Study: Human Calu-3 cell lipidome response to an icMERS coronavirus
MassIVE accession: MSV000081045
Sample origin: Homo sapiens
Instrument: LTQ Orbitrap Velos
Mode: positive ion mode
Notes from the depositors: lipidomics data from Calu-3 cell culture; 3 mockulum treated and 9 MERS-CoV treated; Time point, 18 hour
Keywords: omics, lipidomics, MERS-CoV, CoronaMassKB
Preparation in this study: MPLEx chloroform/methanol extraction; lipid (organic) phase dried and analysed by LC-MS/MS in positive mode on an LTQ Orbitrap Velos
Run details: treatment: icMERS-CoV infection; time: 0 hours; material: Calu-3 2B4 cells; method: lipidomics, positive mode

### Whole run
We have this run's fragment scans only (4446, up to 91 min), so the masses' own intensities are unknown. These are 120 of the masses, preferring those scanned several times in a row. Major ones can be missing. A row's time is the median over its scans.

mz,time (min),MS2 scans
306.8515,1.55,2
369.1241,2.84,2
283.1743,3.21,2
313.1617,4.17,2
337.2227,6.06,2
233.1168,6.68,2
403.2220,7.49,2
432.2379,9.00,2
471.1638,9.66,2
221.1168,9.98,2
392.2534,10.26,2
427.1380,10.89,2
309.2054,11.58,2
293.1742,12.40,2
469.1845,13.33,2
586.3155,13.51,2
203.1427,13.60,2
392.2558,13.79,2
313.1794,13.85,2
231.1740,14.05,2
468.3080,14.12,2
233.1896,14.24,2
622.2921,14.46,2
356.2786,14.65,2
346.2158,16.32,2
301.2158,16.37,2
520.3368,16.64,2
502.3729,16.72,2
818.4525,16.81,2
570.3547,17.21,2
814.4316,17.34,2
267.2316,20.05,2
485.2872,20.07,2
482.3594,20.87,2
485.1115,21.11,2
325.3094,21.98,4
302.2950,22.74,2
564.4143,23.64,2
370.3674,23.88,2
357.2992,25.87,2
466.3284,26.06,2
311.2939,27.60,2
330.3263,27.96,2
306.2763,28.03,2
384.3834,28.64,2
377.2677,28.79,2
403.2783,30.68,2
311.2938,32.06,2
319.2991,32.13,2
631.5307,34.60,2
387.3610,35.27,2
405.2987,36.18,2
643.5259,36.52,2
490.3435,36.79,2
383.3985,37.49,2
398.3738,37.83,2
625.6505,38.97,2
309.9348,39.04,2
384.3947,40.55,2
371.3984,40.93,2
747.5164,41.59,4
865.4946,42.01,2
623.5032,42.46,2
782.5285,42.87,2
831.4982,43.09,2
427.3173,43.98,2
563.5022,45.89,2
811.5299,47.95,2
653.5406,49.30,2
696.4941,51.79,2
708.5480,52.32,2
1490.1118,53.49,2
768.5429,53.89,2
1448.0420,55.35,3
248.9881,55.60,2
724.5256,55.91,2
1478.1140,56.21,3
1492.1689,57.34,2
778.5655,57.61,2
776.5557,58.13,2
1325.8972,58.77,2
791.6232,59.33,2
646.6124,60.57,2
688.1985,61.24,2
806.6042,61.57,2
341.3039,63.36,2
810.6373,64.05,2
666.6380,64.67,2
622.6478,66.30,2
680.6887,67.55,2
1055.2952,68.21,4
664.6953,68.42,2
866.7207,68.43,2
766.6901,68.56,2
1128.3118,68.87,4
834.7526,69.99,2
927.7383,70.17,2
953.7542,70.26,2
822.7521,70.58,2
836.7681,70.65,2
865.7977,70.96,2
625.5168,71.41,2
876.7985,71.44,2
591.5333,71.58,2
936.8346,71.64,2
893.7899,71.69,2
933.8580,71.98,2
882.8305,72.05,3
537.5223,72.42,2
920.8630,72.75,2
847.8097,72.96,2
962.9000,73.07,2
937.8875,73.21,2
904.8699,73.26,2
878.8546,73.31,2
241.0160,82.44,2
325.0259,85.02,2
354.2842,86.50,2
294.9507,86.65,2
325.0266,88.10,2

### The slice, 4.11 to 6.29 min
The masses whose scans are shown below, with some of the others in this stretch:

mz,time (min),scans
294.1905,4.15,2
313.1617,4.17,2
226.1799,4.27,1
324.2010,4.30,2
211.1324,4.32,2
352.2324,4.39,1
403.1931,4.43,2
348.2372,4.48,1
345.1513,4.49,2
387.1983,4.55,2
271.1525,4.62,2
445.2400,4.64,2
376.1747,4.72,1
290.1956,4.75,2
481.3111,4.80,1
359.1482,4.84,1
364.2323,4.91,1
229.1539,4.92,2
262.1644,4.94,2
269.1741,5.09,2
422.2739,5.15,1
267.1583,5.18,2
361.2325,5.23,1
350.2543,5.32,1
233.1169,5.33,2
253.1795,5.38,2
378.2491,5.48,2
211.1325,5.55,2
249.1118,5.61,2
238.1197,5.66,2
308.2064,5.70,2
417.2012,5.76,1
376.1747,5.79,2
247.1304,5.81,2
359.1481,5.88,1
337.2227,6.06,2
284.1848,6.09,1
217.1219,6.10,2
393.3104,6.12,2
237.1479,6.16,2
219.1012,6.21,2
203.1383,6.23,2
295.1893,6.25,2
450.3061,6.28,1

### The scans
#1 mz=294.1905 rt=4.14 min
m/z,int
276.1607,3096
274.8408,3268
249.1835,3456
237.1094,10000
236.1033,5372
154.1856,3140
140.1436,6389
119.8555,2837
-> Tentative composition C13H28NO6+. Another ion of the same compound would help confirm this.

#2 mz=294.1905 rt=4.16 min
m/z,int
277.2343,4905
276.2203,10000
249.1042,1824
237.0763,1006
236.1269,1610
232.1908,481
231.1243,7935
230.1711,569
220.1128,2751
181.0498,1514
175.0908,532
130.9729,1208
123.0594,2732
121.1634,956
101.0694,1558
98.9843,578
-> Tentative composition C13H28NO6+. Another ion of the same compound would help confirm this. Some main peaks are unassigned, so the spectrum may be mixed.

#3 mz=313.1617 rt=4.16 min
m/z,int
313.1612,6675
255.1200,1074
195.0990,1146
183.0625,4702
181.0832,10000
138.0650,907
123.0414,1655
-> Ion C14H26NaO6+, likely [M+Na]+ of C14H26O6; structure open.
Peaks:
123.0414 C5H8NaO2+
181.0832 C8H14NaO3+
183.0625 C7H12NaO4+
195.0990 C9H16NaO3+
255.1200 C11H20NaO5+
313.1612 precursor

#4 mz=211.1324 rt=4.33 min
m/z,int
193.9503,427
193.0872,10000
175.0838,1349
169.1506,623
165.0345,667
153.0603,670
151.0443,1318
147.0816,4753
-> Composition C12H19O3+; not identified further. This scan alone may not settle the call. Some main peaks are unassigned, so the spectrum may be mixed.

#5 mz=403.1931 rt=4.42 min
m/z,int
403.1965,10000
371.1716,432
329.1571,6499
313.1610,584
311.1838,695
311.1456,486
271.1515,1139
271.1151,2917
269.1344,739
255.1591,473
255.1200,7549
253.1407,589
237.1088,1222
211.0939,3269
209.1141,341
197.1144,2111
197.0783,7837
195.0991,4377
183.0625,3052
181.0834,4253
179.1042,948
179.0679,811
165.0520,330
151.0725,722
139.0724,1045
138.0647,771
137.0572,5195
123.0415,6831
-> Neutral losses: C5H8O4 to 271.1515. Candidate ion formulas, none certain: C17H32NaO9+ 0.14.

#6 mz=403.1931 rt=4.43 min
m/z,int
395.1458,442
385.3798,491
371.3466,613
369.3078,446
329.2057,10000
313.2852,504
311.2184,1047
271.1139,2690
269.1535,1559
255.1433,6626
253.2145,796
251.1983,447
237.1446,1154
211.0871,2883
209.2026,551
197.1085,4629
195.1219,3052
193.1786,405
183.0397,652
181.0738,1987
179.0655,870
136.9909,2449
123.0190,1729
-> Tentative composition C17H32NaO9+. This scan alone may not settle the call. Some main peaks are unassigned, so the spectrum may be mixed.

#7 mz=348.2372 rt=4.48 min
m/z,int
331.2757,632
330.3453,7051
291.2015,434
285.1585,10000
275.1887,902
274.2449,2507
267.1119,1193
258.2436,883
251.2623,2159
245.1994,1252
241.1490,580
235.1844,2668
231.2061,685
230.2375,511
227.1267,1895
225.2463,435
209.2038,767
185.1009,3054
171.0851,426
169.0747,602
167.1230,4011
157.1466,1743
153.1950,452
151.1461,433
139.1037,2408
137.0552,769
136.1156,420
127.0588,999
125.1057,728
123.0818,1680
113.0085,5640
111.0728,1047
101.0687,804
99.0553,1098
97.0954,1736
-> Tentative composition C17H34NO6+. This scan alone may not settle the call. Some main peaks are unassigned, so the spectrum may be mixed.

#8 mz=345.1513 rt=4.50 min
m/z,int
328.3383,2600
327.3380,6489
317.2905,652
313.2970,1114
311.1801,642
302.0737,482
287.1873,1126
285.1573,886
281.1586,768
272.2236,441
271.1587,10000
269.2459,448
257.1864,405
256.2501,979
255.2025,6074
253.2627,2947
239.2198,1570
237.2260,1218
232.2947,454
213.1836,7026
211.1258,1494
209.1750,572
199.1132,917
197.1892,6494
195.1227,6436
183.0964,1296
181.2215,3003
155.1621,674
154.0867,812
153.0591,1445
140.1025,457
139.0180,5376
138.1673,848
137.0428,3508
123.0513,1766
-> Tentative composition C14H26NaO8+. This scan alone may not settle the call. Some main peaks are unassigned, so the spectrum may be mixed.

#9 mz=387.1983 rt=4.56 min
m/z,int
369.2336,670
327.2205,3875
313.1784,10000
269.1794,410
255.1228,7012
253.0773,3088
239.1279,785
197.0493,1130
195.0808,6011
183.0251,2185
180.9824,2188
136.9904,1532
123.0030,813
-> Tentative composition C17H32NaO8+. This scan alone may not settle the call. Some main peaks are unassigned, so the spectrum may be mixed.

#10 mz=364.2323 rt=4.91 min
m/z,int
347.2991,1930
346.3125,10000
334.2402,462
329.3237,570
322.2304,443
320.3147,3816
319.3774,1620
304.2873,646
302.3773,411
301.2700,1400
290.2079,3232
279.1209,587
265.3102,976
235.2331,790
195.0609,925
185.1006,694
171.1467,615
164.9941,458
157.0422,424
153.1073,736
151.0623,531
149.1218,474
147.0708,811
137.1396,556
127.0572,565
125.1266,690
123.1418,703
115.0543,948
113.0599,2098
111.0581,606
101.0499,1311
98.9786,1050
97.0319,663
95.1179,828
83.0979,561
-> Small ions: 115.0543 C9H7+, 113.0599 C6H9O2+.

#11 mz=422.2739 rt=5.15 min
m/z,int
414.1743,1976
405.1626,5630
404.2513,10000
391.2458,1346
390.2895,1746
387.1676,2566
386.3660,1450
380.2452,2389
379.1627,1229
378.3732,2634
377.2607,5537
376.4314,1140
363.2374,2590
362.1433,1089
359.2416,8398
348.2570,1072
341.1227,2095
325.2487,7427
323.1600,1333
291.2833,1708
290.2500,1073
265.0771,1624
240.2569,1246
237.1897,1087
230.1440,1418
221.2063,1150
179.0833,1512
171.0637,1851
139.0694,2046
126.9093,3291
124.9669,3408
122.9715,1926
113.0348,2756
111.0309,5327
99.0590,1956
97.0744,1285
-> Tentative composition C20H40NO8+. Another ion of the same compound would help confirm this. Some main peaks are unassigned, so the spectrum may be mixed.

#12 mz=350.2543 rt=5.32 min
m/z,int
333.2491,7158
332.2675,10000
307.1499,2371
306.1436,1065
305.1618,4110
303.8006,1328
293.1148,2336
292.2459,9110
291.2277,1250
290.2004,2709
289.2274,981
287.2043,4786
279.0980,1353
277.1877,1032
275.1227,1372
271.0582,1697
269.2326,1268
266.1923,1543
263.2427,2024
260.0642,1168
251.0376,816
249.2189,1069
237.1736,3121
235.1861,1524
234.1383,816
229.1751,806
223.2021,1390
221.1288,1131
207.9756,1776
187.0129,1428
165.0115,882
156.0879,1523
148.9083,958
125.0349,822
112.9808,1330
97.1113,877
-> Small ions: 125.0349 C5H5N2O2+.

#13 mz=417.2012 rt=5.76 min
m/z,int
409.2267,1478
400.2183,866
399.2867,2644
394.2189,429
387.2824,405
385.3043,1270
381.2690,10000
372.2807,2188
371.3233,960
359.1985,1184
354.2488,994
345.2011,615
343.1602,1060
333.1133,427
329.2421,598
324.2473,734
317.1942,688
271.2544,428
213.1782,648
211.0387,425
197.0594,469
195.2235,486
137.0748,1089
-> Tentative composition C22H29N2O6+. Another ion of the same compound would help confirm this. Some main peaks are unassigned, so the spectrum may be mixed.

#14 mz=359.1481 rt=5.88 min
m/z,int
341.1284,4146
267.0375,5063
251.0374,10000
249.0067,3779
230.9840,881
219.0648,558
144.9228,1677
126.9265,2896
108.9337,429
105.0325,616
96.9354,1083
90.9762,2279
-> Tentative composition C20H23O6+. This scan alone may not settle the call. Some main peaks are unassigned, so the spectrum may be mixed.

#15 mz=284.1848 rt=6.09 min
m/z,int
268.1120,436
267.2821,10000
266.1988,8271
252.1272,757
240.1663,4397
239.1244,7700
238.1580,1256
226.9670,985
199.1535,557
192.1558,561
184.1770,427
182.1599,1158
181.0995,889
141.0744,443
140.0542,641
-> Tentative composition C15H26NO4+. Some main peaks are unassigned, so the spectrum may be mixed.

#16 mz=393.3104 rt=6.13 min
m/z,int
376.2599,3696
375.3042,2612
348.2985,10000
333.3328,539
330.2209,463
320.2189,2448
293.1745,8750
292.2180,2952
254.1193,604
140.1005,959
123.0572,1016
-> Tentative composition C23H41N2O3+. This scan alone may not settle the call. Some main peaks are unassigned, so the spectrum may be mixed.

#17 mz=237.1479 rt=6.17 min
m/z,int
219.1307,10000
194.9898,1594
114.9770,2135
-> Composition C14H21O3+; not identified further. This scan alone may not settle the call. Some main peaks are unassigned, so the spectrum may be mixed.

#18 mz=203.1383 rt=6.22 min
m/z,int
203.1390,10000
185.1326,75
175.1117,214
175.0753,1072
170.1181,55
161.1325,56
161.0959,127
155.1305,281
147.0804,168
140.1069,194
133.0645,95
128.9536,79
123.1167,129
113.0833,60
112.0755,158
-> Tentative composition C9H19N2O3+. This scan alone may not settle the call.

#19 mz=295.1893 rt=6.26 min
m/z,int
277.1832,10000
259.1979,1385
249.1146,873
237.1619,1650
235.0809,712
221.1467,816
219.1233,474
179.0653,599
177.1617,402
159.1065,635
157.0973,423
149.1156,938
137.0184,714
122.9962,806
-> Composition C17H27O4+; not identified further. This scan alone may not settle the call. Some main peaks are unassigned, so the spectrum may be mixed.

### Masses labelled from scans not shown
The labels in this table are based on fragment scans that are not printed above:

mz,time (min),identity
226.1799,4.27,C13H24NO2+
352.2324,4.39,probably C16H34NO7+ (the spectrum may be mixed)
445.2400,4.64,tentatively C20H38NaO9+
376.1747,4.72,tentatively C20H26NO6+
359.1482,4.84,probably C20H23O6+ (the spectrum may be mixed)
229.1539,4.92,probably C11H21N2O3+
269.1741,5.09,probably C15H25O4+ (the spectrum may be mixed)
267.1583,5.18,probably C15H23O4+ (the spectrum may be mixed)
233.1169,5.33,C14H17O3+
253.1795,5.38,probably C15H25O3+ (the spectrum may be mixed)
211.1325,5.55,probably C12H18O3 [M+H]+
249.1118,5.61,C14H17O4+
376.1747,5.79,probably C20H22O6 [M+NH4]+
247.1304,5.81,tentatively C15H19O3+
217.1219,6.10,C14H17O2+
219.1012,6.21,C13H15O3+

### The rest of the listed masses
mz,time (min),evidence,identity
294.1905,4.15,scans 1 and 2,tentatively C13H28NO6+
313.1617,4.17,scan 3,probably C14H26O6 [M+Na]+
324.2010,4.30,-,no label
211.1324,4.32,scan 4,probably C12H19O3+ (the spectrum may be mixed)
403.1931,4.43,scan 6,tentatively C17H32NaO9+ (the spectrum may be mixed)
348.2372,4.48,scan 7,tentatively C17H34NO6+ (the spectrum may be mixed)
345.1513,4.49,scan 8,tentatively C14H26NaO8+ (the spectrum may be mixed)
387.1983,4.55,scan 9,tentatively C17H32NaO8+ (the spectrum may be mixed)
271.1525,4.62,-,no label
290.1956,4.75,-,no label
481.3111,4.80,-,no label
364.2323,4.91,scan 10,no label
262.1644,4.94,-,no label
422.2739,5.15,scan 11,tentatively C20H40NO8+ (the spectrum may be mixed)
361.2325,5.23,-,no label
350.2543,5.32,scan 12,no label
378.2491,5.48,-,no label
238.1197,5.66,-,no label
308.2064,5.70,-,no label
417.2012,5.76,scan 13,tentatively C22H29N2O6+ (the spectrum may be mixed)
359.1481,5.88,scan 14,tentatively C20H23O6+ (the spectrum may be mixed)
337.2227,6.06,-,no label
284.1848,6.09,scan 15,tentatively C15H26NO4+ (the spectrum may be mixed)
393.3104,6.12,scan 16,tentatively C23H41N2O3+ (the spectrum may be mixed)
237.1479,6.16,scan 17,probably C14H21O3+ (the spectrum may be mixed)
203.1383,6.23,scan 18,tentatively C9H19N2O3+
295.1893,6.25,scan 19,probably C17H27O4+ (the spectrum may be mixed)
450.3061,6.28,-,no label